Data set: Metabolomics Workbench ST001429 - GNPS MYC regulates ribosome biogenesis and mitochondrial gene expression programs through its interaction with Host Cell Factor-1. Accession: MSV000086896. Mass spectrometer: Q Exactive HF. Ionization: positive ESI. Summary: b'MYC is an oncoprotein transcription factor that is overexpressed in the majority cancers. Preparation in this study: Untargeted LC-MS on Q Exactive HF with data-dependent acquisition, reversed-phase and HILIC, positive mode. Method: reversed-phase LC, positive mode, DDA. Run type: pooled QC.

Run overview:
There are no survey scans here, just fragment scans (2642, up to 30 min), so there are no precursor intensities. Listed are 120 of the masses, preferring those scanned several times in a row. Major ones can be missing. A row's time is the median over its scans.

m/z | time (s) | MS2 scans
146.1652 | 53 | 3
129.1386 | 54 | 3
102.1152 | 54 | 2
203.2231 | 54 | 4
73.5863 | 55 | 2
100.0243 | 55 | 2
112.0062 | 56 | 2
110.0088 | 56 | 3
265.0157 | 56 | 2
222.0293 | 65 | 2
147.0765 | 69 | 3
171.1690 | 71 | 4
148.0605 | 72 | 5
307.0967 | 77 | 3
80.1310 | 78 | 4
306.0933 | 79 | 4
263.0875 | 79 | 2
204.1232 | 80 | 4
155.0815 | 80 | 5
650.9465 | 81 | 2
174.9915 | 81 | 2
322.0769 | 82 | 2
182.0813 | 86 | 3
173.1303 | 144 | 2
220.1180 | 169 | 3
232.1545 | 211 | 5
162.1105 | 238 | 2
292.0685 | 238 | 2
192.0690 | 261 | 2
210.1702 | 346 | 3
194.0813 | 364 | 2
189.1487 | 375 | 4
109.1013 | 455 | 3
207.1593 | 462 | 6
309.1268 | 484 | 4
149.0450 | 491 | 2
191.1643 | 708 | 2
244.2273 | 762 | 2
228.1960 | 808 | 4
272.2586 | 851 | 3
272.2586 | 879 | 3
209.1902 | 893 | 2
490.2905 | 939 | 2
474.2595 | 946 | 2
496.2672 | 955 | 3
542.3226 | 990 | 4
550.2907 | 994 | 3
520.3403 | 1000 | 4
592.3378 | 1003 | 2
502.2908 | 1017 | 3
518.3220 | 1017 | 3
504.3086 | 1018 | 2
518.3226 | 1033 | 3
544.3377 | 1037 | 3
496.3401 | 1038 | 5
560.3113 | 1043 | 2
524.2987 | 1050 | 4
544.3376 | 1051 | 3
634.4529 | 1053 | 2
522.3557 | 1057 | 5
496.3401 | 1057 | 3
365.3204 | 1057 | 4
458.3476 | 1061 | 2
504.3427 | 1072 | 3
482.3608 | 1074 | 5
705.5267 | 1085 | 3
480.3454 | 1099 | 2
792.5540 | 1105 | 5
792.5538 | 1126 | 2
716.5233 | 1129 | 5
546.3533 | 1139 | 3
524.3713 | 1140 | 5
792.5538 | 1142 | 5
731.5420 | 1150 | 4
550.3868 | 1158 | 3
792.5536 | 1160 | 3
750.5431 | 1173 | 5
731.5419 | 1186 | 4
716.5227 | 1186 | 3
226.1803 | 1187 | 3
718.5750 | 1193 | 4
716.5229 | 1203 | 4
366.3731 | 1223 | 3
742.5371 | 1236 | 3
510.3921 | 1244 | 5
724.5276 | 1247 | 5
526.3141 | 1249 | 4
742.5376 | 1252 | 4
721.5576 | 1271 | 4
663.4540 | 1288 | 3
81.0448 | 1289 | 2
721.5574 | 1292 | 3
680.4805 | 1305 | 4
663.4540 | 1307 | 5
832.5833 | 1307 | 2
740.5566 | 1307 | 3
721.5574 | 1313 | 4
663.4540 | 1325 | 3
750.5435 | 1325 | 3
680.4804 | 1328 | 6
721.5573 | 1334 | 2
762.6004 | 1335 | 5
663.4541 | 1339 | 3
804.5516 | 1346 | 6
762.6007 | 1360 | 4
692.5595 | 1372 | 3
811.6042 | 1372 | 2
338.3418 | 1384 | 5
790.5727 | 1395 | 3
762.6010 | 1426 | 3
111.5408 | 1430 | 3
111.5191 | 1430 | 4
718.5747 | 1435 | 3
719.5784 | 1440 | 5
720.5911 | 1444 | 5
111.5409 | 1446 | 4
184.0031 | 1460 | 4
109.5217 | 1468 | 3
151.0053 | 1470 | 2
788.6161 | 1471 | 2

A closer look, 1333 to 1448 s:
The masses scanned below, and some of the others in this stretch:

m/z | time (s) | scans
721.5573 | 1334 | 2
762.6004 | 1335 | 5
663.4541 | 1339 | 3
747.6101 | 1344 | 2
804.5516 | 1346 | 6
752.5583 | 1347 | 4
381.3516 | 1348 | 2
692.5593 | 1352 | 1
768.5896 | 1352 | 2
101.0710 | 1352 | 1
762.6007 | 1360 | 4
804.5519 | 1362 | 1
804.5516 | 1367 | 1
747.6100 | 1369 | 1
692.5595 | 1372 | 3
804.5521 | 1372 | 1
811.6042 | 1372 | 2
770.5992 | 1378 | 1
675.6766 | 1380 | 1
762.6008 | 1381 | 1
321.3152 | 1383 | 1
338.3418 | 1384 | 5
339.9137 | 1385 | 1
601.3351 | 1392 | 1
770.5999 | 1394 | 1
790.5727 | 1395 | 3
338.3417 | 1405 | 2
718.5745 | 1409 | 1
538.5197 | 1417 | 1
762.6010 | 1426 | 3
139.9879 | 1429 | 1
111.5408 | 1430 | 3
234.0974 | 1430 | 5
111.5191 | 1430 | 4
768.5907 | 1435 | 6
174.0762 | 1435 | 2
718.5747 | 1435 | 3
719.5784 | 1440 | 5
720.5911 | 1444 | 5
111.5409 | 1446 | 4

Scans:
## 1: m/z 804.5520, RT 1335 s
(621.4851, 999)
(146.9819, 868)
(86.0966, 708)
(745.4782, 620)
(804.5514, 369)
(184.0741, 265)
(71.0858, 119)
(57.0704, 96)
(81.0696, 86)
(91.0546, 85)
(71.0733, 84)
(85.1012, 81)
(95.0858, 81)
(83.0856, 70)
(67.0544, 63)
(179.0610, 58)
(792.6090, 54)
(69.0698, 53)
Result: Tentatively the lipid PC 36:4 (C44H80NO8P, [M+Na]+). Estimated probability 0.57.
Fragment ions:
57.0704 C4H9+
67.0544 C5H7+
69.0698 C5H9+
71.0858 C5H11+
81.0696 C6H9+
83.0856 C6H11+
85.1012 C6H13+
86.0966 C5H12N+
91.0546 C7H7+
95.0858 C7H11+
146.9819 C2H5NaO4P+
745.4782 C41H71NaO8P+ (C3H9N lost)
804.5514 C44H80NNaO8P+ (precursor)

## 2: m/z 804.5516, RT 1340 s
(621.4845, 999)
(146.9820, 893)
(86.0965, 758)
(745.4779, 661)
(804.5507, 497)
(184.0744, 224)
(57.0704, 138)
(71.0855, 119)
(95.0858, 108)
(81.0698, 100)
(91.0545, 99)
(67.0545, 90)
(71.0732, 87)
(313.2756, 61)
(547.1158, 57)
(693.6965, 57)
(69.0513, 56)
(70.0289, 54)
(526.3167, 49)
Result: Tentatively the lipid PC 36:4 (C44H80NO8P, [M+Na]+). Estimated probability 0.57.
Fragment ions:
57.0704 C4H9+
67.0545 C5H7+
70.0289 C3H4NO+
71.0855 C5H11+
81.0698 C6H9+
86.0965 C5H12N+
91.0545 C7H7+
95.0858 C7H11+
146.9820 C2H5NaO4P+
745.4779 C41H71NaO8P+ (C3H9N lost)
804.5507 C44H80NNaO8P+ (precursor)

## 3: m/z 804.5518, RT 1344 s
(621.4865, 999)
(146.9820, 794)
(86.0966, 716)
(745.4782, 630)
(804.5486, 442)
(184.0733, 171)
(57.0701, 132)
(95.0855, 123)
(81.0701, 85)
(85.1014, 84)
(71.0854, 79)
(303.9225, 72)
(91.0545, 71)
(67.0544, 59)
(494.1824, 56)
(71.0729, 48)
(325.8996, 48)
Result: Tentatively the lipid PC 36:4 (C44H80NO8P, [M+Na]+). Estimated probability 0.57.
Fragment ions:
57.0701 C4H9+
67.0544 C5H7+
71.0854 C5H11+
81.0701 C6H9+
85.1014 C6H13+
86.0966 C5H12N+
91.0545 C7H7+
95.0855 C7H11+
146.9820 C2H5NaO4P+
745.4782 C41H71NaO8P+ (C3H9N lost)
804.5486 C44H80NNaO8P+ (precursor)

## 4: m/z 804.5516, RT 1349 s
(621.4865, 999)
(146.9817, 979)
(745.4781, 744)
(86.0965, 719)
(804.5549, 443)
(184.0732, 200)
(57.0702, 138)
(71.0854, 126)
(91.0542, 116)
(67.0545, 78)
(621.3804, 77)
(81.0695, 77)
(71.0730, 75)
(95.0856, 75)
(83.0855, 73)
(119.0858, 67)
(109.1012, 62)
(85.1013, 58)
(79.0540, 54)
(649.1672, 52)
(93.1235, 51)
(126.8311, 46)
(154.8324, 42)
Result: Tentatively the lipid PC 36:4 (C44H80NO8P, [M+Na]+). Estimated probability 0.57.
Fragment ions:
57.0702 C4H9+
67.0545 C5H7+
71.0854 C5H11+
79.0540 C6H7+
81.0695 C6H9+
83.0855 C6H11+
85.1013 C6H13+
86.0965 C5H12N+
91.0542 C7H7+
95.0856 C7H11+
109.1012 C8H13+
119.0858 C9H11+
146.9817 C2H5NaO4P+
745.4781 C41H71NaO8P+ (C3H9N lost)
804.5549 C44H80NNaO8P+ (precursor)

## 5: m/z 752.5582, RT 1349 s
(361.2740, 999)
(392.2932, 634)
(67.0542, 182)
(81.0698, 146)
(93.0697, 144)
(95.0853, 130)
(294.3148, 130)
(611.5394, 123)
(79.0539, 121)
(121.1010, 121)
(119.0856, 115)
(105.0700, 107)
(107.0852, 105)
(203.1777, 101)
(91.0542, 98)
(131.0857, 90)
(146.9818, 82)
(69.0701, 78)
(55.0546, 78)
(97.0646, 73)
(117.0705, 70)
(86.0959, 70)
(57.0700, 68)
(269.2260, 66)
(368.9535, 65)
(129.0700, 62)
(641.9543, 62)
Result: C43H79NO7P+; most likely C43H78NO7P as [M+H]+. No structure assigned. Estimated probability 0.98. Class: Glycerophospholipids.
Fragment ions:
55.0546 C4H7+
57.0700 C4H9+
67.0542 C5H7+
69.0701 C5H9+
79.0539 C6H7+
81.0698 C6H9+
86.0959 C5H12N+
91.0542 C7H7+
93.0697 C7H9+
95.0853 C7H11+
97.0646 C6H9O+
105.0700 C8H9+
107.0852 C8H11+
117.0705 C9H9+
119.0856 C9H11+
121.1010 C9H13+
129.0700 C10H9+
131.0857 C10H11+
269.2260 C20H29+
294.3148 C20H40N+
361.2740 C23H37O3+
392.2932 C20H43NO4P+
611.5394 C41H71O3+ (C2H8NO4P lost)

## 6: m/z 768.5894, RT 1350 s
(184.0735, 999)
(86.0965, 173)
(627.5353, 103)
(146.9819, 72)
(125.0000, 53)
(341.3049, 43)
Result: Tentative composition C44H83NO7P+. Estimated probability 0.85. Class: Glycerophospholipids.
Fragment ions:
86.0965 C5H12N+
125.0000 C2H6O4P+
184.0735 C5H15NO4P+
341.3049 C21H41O3+
627.5353 C41H71O4+

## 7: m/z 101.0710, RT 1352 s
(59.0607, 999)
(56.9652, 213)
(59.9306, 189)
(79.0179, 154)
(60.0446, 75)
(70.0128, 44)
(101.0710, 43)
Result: C4H9N2O+; most likely C4H8N2O as [M+H]+. No structure assigned. Estimated probability 0.73.
Fragment ions:
59.0607 C2H7N2+ (C2H2O lost)
60.0446 C2H6NO+ (C2H3N lost)
101.0710 C4H9N2O+ (precursor)

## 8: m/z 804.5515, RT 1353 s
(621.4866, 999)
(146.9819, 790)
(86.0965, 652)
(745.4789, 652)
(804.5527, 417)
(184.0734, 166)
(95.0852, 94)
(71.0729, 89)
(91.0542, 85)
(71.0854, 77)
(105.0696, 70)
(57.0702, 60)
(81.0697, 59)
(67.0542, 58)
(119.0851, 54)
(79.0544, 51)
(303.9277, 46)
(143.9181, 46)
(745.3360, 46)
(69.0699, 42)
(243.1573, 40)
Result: Tentatively the lipid PC 36:4 (C44H80NO8P, [M+Na]+). Estimated probability 0.57.
Fragment ions:
57.0702 C4H9+
67.0542 C5H7+
69.0699 C5H9+
71.0854 C5H11+
79.0544 C6H7+
81.0697 C6H9+
86.0965 C5H12N+
91.0542 C7H7+
95.0852 C7H11+
105.0696 C8H9+
119.0851 C9H11+
146.9819 C2H5NaO4P+
243.1573 C11H24NaO4+
745.4789 C41H71NaO8P+ (C3H9N lost)
804.5527 C44H80NNaO8P+ (precursor)

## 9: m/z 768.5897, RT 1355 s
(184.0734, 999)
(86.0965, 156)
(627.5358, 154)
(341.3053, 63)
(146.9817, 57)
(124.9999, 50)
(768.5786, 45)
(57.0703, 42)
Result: Tentative composition C44H83NO7P+. Estimated probability 0.85. Class: Glycerophospholipids.
Fragment ions:
57.0703 C4H9+
86.0965 C5H12N+
124.9999 C2H6O4P+
184.0734 C5H15NO4P+
341.3053 C21H41O3+
627.5358 C41H71O4+

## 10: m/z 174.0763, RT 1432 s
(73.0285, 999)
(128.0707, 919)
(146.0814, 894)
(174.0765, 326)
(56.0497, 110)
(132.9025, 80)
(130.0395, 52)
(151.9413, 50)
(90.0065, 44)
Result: The ion is C7H12NO4+. Estimated probability 0.98.
Fragment ions:
56.0497 C3H6N+ (C4H6O4 lost)
73.0285 C3H5O2+ (C4H7NO2 lost)
128.0707 C6H10NO2+ (CH2O2 lost)
146.0814 C6H12NO3+ (CO lost)
174.0765 C7H12NO4+ (precursor)

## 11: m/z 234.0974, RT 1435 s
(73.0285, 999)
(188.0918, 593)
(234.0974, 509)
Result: The ion is C9H16NO6+. Estimated probability 0.99. Class: Carboxylic acids and derivatives.
Structure candidates for C9H15NO6 [M+H]+, most likely first:
2-[bis(2-formyloxyethyl)amino]ethyl formate, O=COCCN(CCOC=O)CCOC=O (0.42)
3-[bis(2-formyloxyethyl)amino]propanoic acid, O=COCCN(CCOC=O)CCC(=O)O (0.05)
3-[bis(2-carboxyethyl)amino]propanoic acid, O=C(O)CCN(CCC(=O)O)CCC(=O)O (0.04)
none of these (0.49)
Fragment ions:
73.0285 C3H5O2+ (C6H11NO4 lost)
188.0918 C8H14NO4+ (CH2O2 lost)
234.0974 C9H16NO6+ (precursor)

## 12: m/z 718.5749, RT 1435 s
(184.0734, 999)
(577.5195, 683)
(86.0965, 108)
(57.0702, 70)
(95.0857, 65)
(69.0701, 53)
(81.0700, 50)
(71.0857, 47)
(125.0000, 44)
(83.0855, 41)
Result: [M+H]+ of PC O-32:1, C40H80NO7P (rule-based lipid annotation).
Fragment ions:
57.0702 C4H9+
69.0701 C5H9+
71.0857 C5H11+
81.0700 C6H9+
83.0855 C6H11+
86.0965 C5H12N+
95.0857 C7H11+
125.0000 C2H6O4P+
184.0734 C5H15NO4P+
577.5195 C37H69O4+

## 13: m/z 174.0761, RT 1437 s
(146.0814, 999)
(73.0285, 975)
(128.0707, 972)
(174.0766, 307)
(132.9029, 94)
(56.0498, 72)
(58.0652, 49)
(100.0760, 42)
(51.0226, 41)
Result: The ion is C7H12NO4+. Estimated probability 0.98.
Fragment ions:
51.0226 C4H3+ (C3H9NO4 lost)
56.0498 C3H6N+ (C4H6O4 lost)
58.0652 C3H8N+ (C4H4O4 lost)
73.0285 C3H5O2+ (C4H7NO2 lost)
100.0760 C5H10NO+ (C2H2O3 lost)
128.0707 C6H10NO2+ (CH2O2 lost)
146.0814 C6H12NO3+ (CO lost)
174.0766 C7H12NO4+ (precursor)

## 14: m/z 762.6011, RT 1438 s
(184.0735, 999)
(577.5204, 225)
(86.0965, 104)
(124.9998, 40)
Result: Level 3: PC 34:0 | C42H84NO8P | [M+H]+. Sum composition; the individual chains are not resolved.
Fragment ions:
86.0965 C5H12N+
124.9998 C2H6O4P+
184.0735 C5H15NO4P+
577.5204 C37H69O4+

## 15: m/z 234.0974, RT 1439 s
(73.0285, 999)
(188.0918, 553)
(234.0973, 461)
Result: The ion is C9H16NO6+. Estimated probability 0.99. Class: Carboxylic acids and derivatives.
Structure candidates for C9H15NO6 [M+H]+, most likely first:
2-[bis(2-formyloxyethyl)amino]ethyl formate, O=COCCN(CCOC=O)CCOC=O (0.42)
3-[bis(2-formyloxyethyl)amino]propanoic acid, O=COCCN(CCOC=O)CCC(=O)O (0.05)
3-[bis(2-carboxyethyl)amino]propanoic acid, O=C(O)CCN(CCC(=O)O)CCC(=O)O (0.04)
none of these (0.49)
Fragment ions:
73.0285 C3H5O2+ (C6H11NO4 lost)
188.0918 C8H14NO4+ (CH2O2 lost)
234.0973 C9H16NO6+ (precursor)

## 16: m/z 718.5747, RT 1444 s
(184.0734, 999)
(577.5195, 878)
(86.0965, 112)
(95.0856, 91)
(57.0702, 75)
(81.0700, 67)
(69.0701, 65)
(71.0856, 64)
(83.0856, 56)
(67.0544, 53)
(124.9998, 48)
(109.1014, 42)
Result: Level 3: PC O-32:1 | C40H80NO7P | [M+H]+.
Fragment ions:
57.0702 C4H9+
67.0544 C5H7+
69.0701 C5H9+
71.0856 C5H11+
81.0700 C6H9+
83.0856 C6H11+
86.0965 C5H12N+
95.0856 C7H11+
109.1014 C8H13+
124.9998 C2H6O4P+
184.0734 C5H15NO4P+
577.5195 C37H69O4+

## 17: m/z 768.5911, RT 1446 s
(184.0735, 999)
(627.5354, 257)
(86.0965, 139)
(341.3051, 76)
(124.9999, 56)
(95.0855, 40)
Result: [M+H]+ of PC O-36:4, C44H82NO7P (rule-based lipid annotation).
Fragment ions:
86.0965 C5H12N+
95.0855 C7H11+
124.9999 C2H6O4P+
184.0735 C5H15NO4P+
341.3051 C21H41O3+
627.5354 C41H71O4+

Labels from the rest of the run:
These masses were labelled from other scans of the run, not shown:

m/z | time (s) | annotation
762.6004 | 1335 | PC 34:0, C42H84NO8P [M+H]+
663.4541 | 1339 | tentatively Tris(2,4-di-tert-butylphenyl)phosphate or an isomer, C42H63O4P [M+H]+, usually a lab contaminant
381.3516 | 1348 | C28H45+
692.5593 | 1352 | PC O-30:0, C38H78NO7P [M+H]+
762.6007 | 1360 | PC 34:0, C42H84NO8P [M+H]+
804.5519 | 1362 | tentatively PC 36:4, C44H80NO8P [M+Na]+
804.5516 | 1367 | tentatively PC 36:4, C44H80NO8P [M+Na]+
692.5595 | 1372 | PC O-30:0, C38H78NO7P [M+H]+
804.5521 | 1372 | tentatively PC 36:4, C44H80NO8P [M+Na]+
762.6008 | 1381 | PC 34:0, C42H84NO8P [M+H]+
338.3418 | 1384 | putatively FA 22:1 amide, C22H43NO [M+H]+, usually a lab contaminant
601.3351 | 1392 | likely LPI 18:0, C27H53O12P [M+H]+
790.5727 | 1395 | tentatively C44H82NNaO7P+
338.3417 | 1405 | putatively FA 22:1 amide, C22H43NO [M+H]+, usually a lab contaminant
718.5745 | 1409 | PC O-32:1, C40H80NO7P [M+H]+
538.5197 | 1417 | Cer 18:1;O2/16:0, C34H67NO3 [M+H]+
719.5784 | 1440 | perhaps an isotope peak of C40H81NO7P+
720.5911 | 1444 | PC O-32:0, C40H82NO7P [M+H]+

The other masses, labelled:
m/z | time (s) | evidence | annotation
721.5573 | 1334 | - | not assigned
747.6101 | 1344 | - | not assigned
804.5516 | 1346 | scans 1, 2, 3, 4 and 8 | tentatively PC 36:4, C44H80NO8P [M+Na]+
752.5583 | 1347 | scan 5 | probably C43H78NO7P [M+H]+
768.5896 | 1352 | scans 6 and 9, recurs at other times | tentatively C44H83NO7P+ (perhaps background, or a peak's tail)
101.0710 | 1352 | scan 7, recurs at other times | probably C4H8N2O [M+H]+ (perhaps background, or a peak's tail)
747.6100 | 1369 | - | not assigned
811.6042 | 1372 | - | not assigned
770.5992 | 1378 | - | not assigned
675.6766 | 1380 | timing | probably [2M+H]+ of the molecule that gives 338.3418 (putatively FA 22:1 amide), usually a lab contaminant
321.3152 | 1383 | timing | probably [M+H-NH3]+ of the molecule that gives 338.3418 (putatively FA 22:1 amide), usually a lab contaminant
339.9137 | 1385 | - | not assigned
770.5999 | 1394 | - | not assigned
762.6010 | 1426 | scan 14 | PC 34:0, C42H84NO8P [M+H]+
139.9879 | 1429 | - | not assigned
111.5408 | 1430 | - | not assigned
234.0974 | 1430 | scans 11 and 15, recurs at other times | C9H16NO6+ (perhaps background, or a peak's tail)
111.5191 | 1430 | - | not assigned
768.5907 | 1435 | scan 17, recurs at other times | PC O-36:4, C44H82NO7P [M+H]+ (perhaps background, or a peak's tail)
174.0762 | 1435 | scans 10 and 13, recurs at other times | C7H12NO4+ (perhaps background, or a peak's tail)
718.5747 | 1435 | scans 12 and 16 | PC O-32:1, C40H80NO7P [M+H]+
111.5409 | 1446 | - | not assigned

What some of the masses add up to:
- At 1384 s, 3 masses probably come from one molecule, putatively FA 22:1 amide (C22H43NO), usually a lab contaminant: 338.3418 [M+H]+, 675.6766 [2M+H]+ and 321.3152 [M+H-NH3]+.